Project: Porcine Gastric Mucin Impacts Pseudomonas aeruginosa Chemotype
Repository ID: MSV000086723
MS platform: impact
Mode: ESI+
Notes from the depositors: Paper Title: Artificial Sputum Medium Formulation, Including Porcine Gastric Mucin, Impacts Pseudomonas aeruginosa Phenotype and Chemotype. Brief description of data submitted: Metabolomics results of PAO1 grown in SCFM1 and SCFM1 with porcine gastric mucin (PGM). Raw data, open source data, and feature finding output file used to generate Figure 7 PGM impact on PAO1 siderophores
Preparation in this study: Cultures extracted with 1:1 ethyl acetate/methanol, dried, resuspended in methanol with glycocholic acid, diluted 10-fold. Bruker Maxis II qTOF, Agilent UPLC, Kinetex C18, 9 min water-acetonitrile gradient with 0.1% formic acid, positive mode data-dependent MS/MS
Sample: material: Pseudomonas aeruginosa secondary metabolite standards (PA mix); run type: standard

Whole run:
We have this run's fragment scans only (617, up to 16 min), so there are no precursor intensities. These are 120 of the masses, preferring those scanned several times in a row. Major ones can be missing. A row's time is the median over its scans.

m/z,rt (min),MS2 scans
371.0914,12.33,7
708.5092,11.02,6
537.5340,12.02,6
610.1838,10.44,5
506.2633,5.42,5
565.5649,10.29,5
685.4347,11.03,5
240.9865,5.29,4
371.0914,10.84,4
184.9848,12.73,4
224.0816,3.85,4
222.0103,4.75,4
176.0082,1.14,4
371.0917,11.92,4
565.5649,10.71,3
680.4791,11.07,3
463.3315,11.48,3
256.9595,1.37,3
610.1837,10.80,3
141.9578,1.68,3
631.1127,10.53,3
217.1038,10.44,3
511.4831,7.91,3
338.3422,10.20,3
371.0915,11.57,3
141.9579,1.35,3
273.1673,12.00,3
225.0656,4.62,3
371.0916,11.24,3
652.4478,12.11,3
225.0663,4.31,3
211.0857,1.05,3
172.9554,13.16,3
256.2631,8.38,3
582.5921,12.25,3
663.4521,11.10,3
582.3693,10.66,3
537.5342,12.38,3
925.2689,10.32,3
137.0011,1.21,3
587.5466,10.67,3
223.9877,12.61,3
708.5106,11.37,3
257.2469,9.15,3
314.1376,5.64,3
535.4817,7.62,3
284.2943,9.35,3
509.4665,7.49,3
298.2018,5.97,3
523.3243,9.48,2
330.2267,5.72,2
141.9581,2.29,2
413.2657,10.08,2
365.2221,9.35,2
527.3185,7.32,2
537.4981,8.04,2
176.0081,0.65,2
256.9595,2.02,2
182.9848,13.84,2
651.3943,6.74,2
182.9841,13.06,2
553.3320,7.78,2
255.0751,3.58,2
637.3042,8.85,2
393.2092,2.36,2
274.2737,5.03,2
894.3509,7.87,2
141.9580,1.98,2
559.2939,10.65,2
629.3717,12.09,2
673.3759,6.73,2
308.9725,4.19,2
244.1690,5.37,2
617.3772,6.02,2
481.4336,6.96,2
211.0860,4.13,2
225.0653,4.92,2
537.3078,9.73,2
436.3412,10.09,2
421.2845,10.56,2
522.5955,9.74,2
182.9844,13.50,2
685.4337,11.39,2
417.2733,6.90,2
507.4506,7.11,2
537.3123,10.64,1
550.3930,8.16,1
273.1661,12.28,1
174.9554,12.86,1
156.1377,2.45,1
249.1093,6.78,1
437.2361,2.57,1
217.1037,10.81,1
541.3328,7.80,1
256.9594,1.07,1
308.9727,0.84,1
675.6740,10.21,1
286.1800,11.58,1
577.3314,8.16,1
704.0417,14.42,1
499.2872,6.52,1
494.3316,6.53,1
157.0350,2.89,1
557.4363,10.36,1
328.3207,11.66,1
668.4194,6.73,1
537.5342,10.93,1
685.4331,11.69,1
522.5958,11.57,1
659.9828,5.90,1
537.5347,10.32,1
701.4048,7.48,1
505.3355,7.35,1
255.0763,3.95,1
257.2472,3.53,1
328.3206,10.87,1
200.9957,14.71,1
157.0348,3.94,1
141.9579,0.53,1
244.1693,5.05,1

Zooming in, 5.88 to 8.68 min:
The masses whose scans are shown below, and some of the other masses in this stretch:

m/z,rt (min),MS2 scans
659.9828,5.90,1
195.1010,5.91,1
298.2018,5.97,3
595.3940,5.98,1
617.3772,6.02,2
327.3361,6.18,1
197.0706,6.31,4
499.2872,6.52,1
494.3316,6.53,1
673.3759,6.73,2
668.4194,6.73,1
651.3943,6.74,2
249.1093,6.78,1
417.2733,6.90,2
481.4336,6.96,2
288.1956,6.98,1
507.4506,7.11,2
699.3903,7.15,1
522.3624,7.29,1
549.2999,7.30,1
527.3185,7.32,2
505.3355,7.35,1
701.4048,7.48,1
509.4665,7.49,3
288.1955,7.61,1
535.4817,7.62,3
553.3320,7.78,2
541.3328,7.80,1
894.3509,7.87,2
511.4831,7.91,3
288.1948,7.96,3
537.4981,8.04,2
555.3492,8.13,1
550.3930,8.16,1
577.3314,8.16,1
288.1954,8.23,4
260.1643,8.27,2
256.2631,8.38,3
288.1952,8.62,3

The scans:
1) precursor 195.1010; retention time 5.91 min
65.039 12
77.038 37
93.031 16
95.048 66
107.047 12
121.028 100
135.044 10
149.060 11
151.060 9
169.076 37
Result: C11H15O3+; most likely C11H14O3 as [M+H]+. No structure assigned. (p = 0.97).
Assigned peaks: m/z 65.039 C5H5+ (loss of C6H10O3); m/z 77.038 C6H5+ (loss of C5H10O3); m/z 95.048 C6H7O+ (loss of C5H8O2); m/z 121.028 C7H5O2+ (loss of C4H10O); m/z 135.044 C8H7O2+ (loss of C3H8O); m/z 149.060 C9H9O2+ (loss of C2H6O)
Structure candidates for C11H14O3 [M+H]+, most likely first: Ethyl 4-ethoxybenzoate, CCOC(=O)c1ccc(OCC)cc1, p=13%; 4-Butoxybenzoic acid, CCCCOc1ccc(C(=O)O)cc1, p=3%; other, p=84%

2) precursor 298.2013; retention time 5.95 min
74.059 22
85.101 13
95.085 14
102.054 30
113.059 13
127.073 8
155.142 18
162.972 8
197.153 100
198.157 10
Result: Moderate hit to 3-oxo-C12 homoserine lactone, CCCCCCCCCC(=O)CC(=O)NC1CCOC1=O; C16H27NO4 as [M+H]+. The formula is firmer than the structure.
Assigned peaks: m/z 85.101 C6H13+; m/z 95.085 C7H11+; m/z 102.054 C4H8NO2+ (loss of C12H20O2); m/z 155.142 C10H19O+ (loss of C6H9NO3); m/z 197.153 C12H21O2+ (loss of C4H7NO2)

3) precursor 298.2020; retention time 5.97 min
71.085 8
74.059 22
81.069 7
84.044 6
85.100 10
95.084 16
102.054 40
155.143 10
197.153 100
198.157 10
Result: Level 3: C16H27NO4 | [M+H]+ | 3-oxo-C12 homoserine lactone or isomer | CCCCCCCCCC(=O)CC(=O)NC1CCOC1=O.
Assigned peaks: m/z 71.085 C5H11+; m/z 74.059 C3H8NO+; m/z 81.069 C6H9+; m/z 84.044 C4H6NO+; m/z 85.100 C6H13+; m/z 95.084 C7H11+; m/z 102.054 C4H8NO2+ (loss of C12H20O2); m/z 155.143 C10H19O+ (loss of C6H9NO3); m/z 197.153 C12H21O2+ (loss of C4H7NO2)

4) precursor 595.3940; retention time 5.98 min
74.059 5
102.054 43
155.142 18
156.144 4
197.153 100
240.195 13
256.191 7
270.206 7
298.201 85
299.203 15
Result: Elutes with scan 2, and together they fit one molecule, C16H27NO4, as [M+H]+ there and [2M+H]+ here. The ion is then C32H55N2O8+.
Assigned peaks: m/z 74.059 C3H8NO+; m/z 102.054 C4H8NO2+; m/z 155.142 C10H19O+; m/z 197.153 C12H21O2+; m/z 240.195 C14H26NO2+; m/z 256.191 C14H26NO3+; m/z 270.206 C15H28NO3+; m/z 298.201 C16H28NO4+

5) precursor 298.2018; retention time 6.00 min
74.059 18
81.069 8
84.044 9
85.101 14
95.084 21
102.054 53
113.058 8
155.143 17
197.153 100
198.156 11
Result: Formula C16H27NO4, ion [M+H]+. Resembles 3-oxo-C12 homoserine lactone (C(=O)(CCCCCCCCC)CC(=O)NC1CCOC1=O) but not peak for peak; possibly an isomer.
Assigned peaks: m/z 81.069 C6H9+; m/z 84.044 C4H6NO+; m/z 85.101 C6H13+; m/z 95.084 C7H11+; m/z 102.054 C4H8NO2+ (loss of C12H20O2); m/z 155.143 C10H19O+ (loss of C6H9NO3); m/z 197.153 C12H21O2+ (loss of C4H7NO2)

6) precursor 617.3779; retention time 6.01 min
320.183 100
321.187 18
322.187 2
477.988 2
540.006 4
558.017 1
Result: Appears at about the same time as scan 2, and together they fit one molecule, C16H27NO4, as [M+H]+ there and [2M+Na]+ here. So this ion is probably C32H54N2NaO8+.

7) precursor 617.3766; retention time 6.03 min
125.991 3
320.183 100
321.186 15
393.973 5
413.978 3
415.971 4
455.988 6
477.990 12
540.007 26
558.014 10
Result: Appears at about the same time as scan 2, and the two masses fit one molecule, C16H27NO4, as [M+H]+ there and [2M+Na]+ here. So this ion is probably C32H54N2NaO8+.

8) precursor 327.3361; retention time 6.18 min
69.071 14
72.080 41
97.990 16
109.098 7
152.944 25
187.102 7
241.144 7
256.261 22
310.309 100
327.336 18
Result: C20H43N2O+; most likely C20H42N2O as [M+H]+. No structure assigned. (p = 0.77).
Assigned peaks: m/z 69.071 C5H9+; m/z 72.080 C4H10N+; m/z 256.261 C16H34NO+ (loss of C4H9N); m/z 310.309 C20H40NO+ (loss of NH3); m/z 327.336 C20H43N2O+ precursor

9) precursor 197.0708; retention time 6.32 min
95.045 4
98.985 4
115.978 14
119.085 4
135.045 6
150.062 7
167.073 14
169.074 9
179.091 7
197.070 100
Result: Best ion formula, uncertain: C12H9N2O+.

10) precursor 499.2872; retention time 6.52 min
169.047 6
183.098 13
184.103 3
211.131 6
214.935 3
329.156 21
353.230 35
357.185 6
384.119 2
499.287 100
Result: Tentatively CCCCCCCC(CC(=O)O)OC(=O)CC(CCCCC)OC1OC(C)C(O)C(O)C1O or a related isomer (C24H44O9, [M+Na]+). (p = 0.52).
Assigned peaks: m/z 169.047 C6H10NaO4+; m/z 183.098 C8H16NaO3+; m/z 353.230 C18H34NaO5+ (loss of C6H10O4); m/z 357.185 C16H30NaO7+ (loss of C8H14O2); m/z 499.287 C24H44NaO9+ precursor
Structure candidates for C24H44O9 [M+Na]+, most likely first: CCCCCCCC(CC(=O)O)OC(=O)CC(CCCCC)OC1OC(C)C(O)C(O)C1O, p=14%; CCCCCCCC(CC(=O)OC(CCCCC)CC(=O)O)OC1OC(C)C(O)C(O)C1O (in silico), p=5%; other, p=81%

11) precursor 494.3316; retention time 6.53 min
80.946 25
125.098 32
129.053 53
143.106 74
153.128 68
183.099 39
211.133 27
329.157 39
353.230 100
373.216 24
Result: Elutes with scan 10, and the two masses fit one molecule, C24H44O9, as [M+Na]+ there and [M+NH4]+ here. The ion is then C24H48NO9+.

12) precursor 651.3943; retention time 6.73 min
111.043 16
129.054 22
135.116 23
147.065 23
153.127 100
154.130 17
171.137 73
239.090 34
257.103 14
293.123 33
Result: C32H59O13+; most likely C32H58O13 as [M+H]+. No structure assigned. (p = 0.98).
Assigned peaks: m/z 111.043 C6H7O2+; m/z 129.054 C6H9O3+; m/z 135.116 C10H15+; m/z 147.065 C6H11O4+; m/z 153.127 C10H17O+; m/z 171.137 C10H19O2+; m/z 239.090 C12H15O5+; m/z 257.103 C12H17O6+; m/z 293.123 C12H21O8+
Structure candidates for C32H58O13 [M+H]+, most likely first: Rha-Rha-C10-C10, CCCCCCCC(CC(=O)O)OC(=O)CC(CCCCCCC)OC1OC(C)C(O)C(O)C1OC1OC(C)C(O)C(O)C1O, p=49%; CCCCCCCC(CC(=O)O)OC(=O)CC(CCCCCCC)OC1OC(C)C(O)C(OC2OC(C)C(O)C(O)C2O)C1O, p=8%; other, p=43%

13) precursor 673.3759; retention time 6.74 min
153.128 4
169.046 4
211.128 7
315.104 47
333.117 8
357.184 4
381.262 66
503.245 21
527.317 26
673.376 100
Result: Comes out with scan 12, and together they fit one molecule, C32H58O13, as [M+H]+ there and [M+Na]+ here. Tentatively Rha-Rha-C10-C10, CCCCCCCC(CC(=O)O)OC(=O)CC(CCCCCCC)OC1OC(C)C(O)C(O)C1OC1OC(C)C(O)C(O)C1O or a related isomer (C32H58O13, [M+Na]+). (p = 0.65). Likely class: Fatty Acyls.
Assigned peaks: m/z 153.128 C10H17O+; m/z 169.046 C6H10NaO4+; m/z 211.128 C10H20NaO3+; m/z 527.317 C26H48NaO9+ (loss of C6H10O4); m/z 673.376 C32H58NaO13+ precursor

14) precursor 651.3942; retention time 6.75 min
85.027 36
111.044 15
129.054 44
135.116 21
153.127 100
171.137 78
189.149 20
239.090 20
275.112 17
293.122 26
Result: Elutes with scan 13, and together they fit one molecule, C32H58O13, as [M+Na]+ there and [M+H]+ here. The ion is then C32H59O13+.
Assigned peaks: m/z 85.027 C4H5O2+; m/z 111.044 C6H7O2+; m/z 129.054 C6H9O3+; m/z 135.116 C10H15+; m/z 153.127 C10H17O+; m/z 171.137 C10H19O2+; m/z 189.149 C10H21O3+; m/z 239.090 C12H15O5+; m/z 275.112 C12H19O7+; m/z 293.122 C12H21O8+
Structure candidates for C32H58O13 [M+H]+, most likely first: Rha-Rha-C10-C10, CCCCCCCC(CC(=O)O)OC(=O)CC(CCCCCCC)OC1OC(C)C(O)C(O)C1OC1OC(C)C(O)C(O)C1O, p=49%; CCCCCCCC(CC(=O)O)OC(=O)CC(CCCCCCC)OC1OC(C)C(O)C(OC2OC(C)C(O)C(O)C2O)C1O, p=10%; other, p=41%

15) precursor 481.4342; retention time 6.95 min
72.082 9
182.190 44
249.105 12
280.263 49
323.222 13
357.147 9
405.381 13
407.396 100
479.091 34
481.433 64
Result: Ranked ion formulas (unconfirmed): C29H57N2O3+, score 0.36. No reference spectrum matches.

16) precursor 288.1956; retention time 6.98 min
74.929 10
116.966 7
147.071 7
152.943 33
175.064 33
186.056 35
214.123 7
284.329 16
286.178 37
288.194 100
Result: Best ion formula, uncertain: C18H26NO2+.

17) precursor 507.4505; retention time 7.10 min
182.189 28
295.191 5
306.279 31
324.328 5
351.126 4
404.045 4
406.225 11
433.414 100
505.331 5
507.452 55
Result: Ranked ion formulas (unconfirmed): C31H59N2O3+, score 0.34. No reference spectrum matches.

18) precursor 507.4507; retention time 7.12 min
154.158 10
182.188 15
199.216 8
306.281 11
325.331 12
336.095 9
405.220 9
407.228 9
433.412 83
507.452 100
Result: By mass alone: 154.158 C10H20N+. Ranked ion formulas (unconfirmed): C31H59N2O3+, score 0.21. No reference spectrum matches.

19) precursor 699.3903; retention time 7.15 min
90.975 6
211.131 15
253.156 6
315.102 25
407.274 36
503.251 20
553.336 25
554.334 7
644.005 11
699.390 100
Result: C34H60NaO13+; most likely C34H60O13 as [M+Na]+. No structure assigned. A better scan would help confirm this. (p = 0.91).
Assigned peaks: m/z 407.274 C22H40NaO5+; m/z 503.251 C24H39O11+ (loss of C10H21NaO2); m/z 699.390 C34H60NaO13+ precursor
Structure candidates for C34H60O13 [M+Na]+, most likely first: CCCCCCCC=CC(CC(=O)O)OC(=O)CC(CCCCCCC)OC1OC(C)C(O)C(O)C1OC1OC(C)C(O)C(O)C1O (in silico), p=11%; other, p=89%

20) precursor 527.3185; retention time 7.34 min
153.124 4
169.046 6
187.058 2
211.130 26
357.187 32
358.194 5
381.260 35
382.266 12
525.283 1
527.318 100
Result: Likely Rha-C10-C10, CCCCCCCC(CC(=O)O)OC(=O)CC(CCCCCCC)OC1OC(C)C(O)C(O)C1O or a close isomer (C26H48O9, [M+Na]+). (p = 0.79).
Assigned peaks: m/z 153.124 C8H18NaO+; m/z 169.046 C6H10NaO4+; m/z 211.130 C10H20NaO3+; m/z 381.260 C20H38NaO5+ (loss of C6H10O4); m/z 527.318 C26H48NaO9+ precursor

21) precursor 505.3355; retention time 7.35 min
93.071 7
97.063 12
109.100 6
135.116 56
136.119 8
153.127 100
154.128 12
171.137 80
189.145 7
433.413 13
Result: Appears at about the same time as scan 20, and together they fit one molecule, C26H48O9, as [M+Na]+ there and [M+H]+ here. Level 3: C26H48O9 | [M+H]+ | Rha-C10-C10 or isomer | CCCCCCCC(CC(=O)O)OC(=O)CC(CCCCCCC)OC1OC(C)C(O)C(O)C1O.
Assigned peaks: m/z 93.071 C7H9+; m/z 97.063 C6H9O+; m/z 109.100 C8H13+; m/z 135.116 C10H15+; m/z 153.127 C10H17O+; m/z 171.137 C10H19O2+

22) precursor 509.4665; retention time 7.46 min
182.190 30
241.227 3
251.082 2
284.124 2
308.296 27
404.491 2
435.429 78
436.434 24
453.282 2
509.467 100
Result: Ranked ion formulas (unconfirmed): C31H61N2O3+, score 0.71. The first would be C31H60N2O3 as [M+H]+. Assuming C31H61N2O3+: peaks explained: 435.429 C28H55N2O+, 308.296 C20H38NO+, 182.190 C12H24N+. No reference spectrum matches.

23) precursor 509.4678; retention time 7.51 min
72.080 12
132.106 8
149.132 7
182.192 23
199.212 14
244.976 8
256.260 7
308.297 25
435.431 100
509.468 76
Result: By mass alone: 149.132 C11H17+, 72.080 C4H10N+. Ranked ion formulas (unconfirmed): C31H61N2O3+, score 0.10. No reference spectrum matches.

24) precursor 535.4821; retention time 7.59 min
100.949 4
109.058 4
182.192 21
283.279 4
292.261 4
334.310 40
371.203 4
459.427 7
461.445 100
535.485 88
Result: Ranked ion formulas (unconfirmed): C33H63N2O3+, score 0.46. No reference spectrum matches.

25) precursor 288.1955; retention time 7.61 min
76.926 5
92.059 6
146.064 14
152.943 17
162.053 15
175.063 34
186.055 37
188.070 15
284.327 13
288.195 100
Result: Best ion formula, uncertain: C18H26NO2+.

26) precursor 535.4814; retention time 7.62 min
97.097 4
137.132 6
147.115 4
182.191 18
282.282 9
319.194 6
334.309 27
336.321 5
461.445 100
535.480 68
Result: Ranked ion formulas (unconfirmed): C33H63N2O3+, score 0.21. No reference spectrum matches.

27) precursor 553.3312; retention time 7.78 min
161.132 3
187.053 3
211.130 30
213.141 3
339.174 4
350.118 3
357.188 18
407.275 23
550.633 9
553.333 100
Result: C28H50NaO9+; most likely C28H50O9 as [M+Na]+. No structure assigned. (p = 0.91). Likely class: Fatty Acyls.
Assigned peaks: m/z 161.132 C12H17+; m/z 211.130 C10H20NaO3+; m/z 407.275 C22H40NaO5+ (loss of C6H10O4); m/z 553.333 C28H50NaO9+ precursor
Structure candidates for C28H50O9 [M+Na]+, most likely first: CCCCCCC=CCC(CC(=O)OC(CCCCCCC)CC(=O)O)OC1OC(C)C(O)C(O)C1O, p=12%; CCCCCCCC=CC(CC(=O)O)OC(=O)CC(CCCCCCC)OC1OC(C)C(O)C(O)C1O (in silico), p=11%; other, p=77%

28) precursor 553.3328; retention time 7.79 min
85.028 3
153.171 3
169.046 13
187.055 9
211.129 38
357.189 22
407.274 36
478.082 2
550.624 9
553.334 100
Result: C28H50NaO9+; most likely C28H50O9 as [M+Na]+. No structure assigned. (p = 0.94).
Assigned peaks: m/z 85.028 C4H5O2+; m/z 169.046 C6H10NaO4+; m/z 211.129 C10H20NaO3+; m/z 407.274 C22H40NaO5+ (loss of C6H10O4); m/z 553.334 C28H50NaO9+ precursor
Structure candidates for C28H50O9 [M+Na]+, most likely first: CCCCCCC=CCC(CC(=O)OC(CCCCCCC)CC(=O)O)OC1OC(C)C(O)C(O)C1O, p=12%; CCCCCCCC=CC(CC(=O)O)OC(=O)CC(CCCCCCC)OC1OC(C)C(O)C(O)C1O (in silico), p=11%; other, p=77%

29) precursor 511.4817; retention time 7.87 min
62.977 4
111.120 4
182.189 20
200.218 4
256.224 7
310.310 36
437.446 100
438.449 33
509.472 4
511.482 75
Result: Ranked ion formulas (unconfirmed): C31H63N2O3+, score 0.40. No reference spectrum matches.

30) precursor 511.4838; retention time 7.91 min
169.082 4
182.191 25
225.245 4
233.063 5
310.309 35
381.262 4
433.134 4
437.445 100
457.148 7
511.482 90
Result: Ranked ion formulas (unconfirmed): C31H63N2O3+, score 0.17. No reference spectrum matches.

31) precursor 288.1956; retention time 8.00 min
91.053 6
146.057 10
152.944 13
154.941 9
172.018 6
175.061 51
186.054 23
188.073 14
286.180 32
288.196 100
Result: Ion formula C18H26NO2+; adduct and structure open. A better scan would help confirm this.

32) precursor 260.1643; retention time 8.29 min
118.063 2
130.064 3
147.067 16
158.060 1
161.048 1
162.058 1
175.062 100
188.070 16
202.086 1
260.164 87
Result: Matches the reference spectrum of 2-heptyl-3-hydroxy-4(1H)-Quinolone. Formula C16H21NO2, ion [M+H]+, structure CCCCCCCc1[nH]c2ccccc2c(=O)c1O.
Assigned peaks: m/z 118.063 C8H8N+ (loss of C8H14O2); m/z 130.064 C9H8N+ (loss of C7H14O2); m/z 158.060 C10H8NO+ (loss of C6H14O); m/z 188.070 C11H10NO2+ (loss of C5H12); m/z 202.086 C12H12NO2+ (loss of C4H10); m/z 260.164 C16H22NO2+ precursor

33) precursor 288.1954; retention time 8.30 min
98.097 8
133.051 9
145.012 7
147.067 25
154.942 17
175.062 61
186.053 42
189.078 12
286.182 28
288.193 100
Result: Ion formula C18H26NO2+; adduct and structure open. (p = 0.99).
Assigned peaks: m/z 98.097 C6H12N+ (loss of C12H14O2); m/z 288.193 C18H26NO2+ precursor

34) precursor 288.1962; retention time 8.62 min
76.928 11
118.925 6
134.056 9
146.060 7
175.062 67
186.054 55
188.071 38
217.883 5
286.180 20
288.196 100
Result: Ion formula C18H26NO2+; adduct and structure open. (p = 1.00).
Assigned peaks: m/z 146.060 C9H8NO+ (loss of C9H18O); m/z 188.071 C11H10NO2+ (loss of C7H16); m/z 288.196 C18H26NO2+ precursor

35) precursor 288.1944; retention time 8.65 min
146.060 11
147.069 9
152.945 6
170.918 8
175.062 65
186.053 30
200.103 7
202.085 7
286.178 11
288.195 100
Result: Ion formula C18H26NO2+; adduct and structure open. (p = 0.91).
Assigned peaks: m/z 146.060 C9H8NO+ (loss of C9H18O); m/z 202.085 C12H12NO2+ (loss of C6H14); m/z 288.195 C18H26NO2+ precursor

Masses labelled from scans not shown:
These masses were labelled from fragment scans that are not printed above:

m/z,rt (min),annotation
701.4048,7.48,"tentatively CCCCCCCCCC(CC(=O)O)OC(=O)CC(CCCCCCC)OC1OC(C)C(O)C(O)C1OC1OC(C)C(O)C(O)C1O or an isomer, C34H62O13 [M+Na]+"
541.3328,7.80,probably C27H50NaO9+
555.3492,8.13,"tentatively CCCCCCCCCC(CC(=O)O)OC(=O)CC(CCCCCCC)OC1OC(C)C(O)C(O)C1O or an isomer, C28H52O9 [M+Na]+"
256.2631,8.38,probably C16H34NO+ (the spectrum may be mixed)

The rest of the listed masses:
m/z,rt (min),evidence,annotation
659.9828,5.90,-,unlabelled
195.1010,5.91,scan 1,probably C11H14O3 [M+H]+
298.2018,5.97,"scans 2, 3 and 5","tentatively 3-oxo-C12 homoserine lactone or an isomer, C16H27NO4 [M+H]+"
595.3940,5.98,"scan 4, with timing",probably [2M+H]+ of the molecule that gives 298.2018 (tentatively 3-oxo-C12 homoserine lactone or an isomer)
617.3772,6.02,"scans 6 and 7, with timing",probably [2M+Na]+ of the molecule that gives 298.2018 (tentatively 3-oxo-C12 homoserine lactone or an isomer)
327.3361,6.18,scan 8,probably C20H42N2O [M+H]+
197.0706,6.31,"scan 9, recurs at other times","tentatively C12H9N2O+ (perhaps background, or a peak's tail)"
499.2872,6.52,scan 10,"tentatively CCCCCCCC(CC(=O)O)OC(=O)CC(CCCCC)OC1OC(C)C(O)C(O)C1O or an isomer, C24H44O9 [M+Na]+"
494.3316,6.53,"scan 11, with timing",probably [M+NH4]+ of the molecule that gives 499.2872 (C24H44O9)
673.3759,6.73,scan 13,"tentatively Rha-Rha-C10-C10 or an isomer, C32H58O13 [M+Na]+"
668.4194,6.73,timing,probably [M+NH4]+ of the molecule that gives 673.3759 (tentatively Rha-Rha-C10-C10 or an isomer)
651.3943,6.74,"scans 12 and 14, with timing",probably [M+H]+ of the molecule that gives 673.3759 (tentatively Rha-Rha-C10-C10 or an isomer)
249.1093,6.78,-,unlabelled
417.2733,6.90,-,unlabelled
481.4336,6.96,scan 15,unlabelled
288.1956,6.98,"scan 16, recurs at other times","tentatively C18H26NO2+ (perhaps background, or a peak's tail)"
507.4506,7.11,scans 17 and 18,unlabelled
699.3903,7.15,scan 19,probably C34H60O13 [M+Na]+
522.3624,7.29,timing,probably [M+NH4]+ of the molecule that gives 527.3185 (likely Rha-C10-C10 or an isomer)
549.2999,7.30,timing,probably [M+2Na-H]+ of the molecule that gives 527.3185 (likely Rha-C10-C10 or an isomer)
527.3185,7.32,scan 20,"likely Rha-C10-C10 or an isomer, C26H48O9 [M+Na]+"
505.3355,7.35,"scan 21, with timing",probably [M+H]+ of the molecule that gives 527.3185 (likely Rha-C10-C10 or an isomer)
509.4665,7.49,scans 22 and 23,unlabelled
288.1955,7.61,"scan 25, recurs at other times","tentatively C18H26NO2+ (perhaps background, or a peak's tail)"
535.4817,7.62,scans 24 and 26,unlabelled
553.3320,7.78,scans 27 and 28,probably C28H50O9 [M+Na]+
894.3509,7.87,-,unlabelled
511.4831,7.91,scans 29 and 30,unlabelled
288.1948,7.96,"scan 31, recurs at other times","probably C18H26NO2+ (perhaps background, or a peak's tail)"
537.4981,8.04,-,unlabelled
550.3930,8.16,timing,probably [M+NH4]+ of the molecule that gives 555.3492 (C28H52O9)
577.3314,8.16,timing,probably [M+2Na-H]+ of the molecule that gives 555.3492 (C28H52O9)
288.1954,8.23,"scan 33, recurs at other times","C18H26NO2+ (perhaps background, or a peak's tail)"
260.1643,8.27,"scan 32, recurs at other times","putatively 2-heptyl-3-hydroxy-4(1H)-Quinolone, C16H21NO2 [M+H]+ (perhaps background, or a peak's tail)"
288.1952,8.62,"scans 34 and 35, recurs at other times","C18H26NO2+ (perhaps background, or a peak's tail)"

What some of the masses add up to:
- At 5.97 min, 3 masses probably come from one molecule, tentatively 3-oxo-C12 homoserine lactone or an isomer (C16H27NO4): 298.2018 [M+H]+, 595.3940 [2M+H]+ and 617.3772 [2M+Na]+.
- At 6.52 min, 2 masses probably come from one molecule, tentatively CCCCCCCC(CC(=O)O)OC(=O)CC(CCCCC)OC1OC(C)C(O)C(O)C1O or an isomer (C24H44O9): 499.2872 [M+Na]+ and 494.3316 [M+NH4]+.
- At 6.73 min, 3 masses probably come from one molecule, tentatively Rha-Rha-C10-C10 or an isomer (C32H58O13): 673.3759 [M+Na]+, 651.3943 [M+H]+ and 668.4194 [M+NH4]+.
- At 7.32 min, 4 masses probably come from one molecule, likely Rha-C10-C10 or an isomer (C26H48O9): 527.3185 [M+Na]+, 505.3355 [M+H]+, 522.3624 [M+NH4]+ and 549.2999 [M+2Na-H]+.
- At 8.13 min, 3 masses probably come from one molecule, tentatively CCCCCCCCCC(CC(=O)O)OC(=O)CC(CCCCCCC)OC1OC(C)C(O)C(O)C1O or an isomer (C28H52O9): 555.3492 [M+Na]+, 550.3930 [M+NH4]+ and 577.3314 [M+2Na-H]+.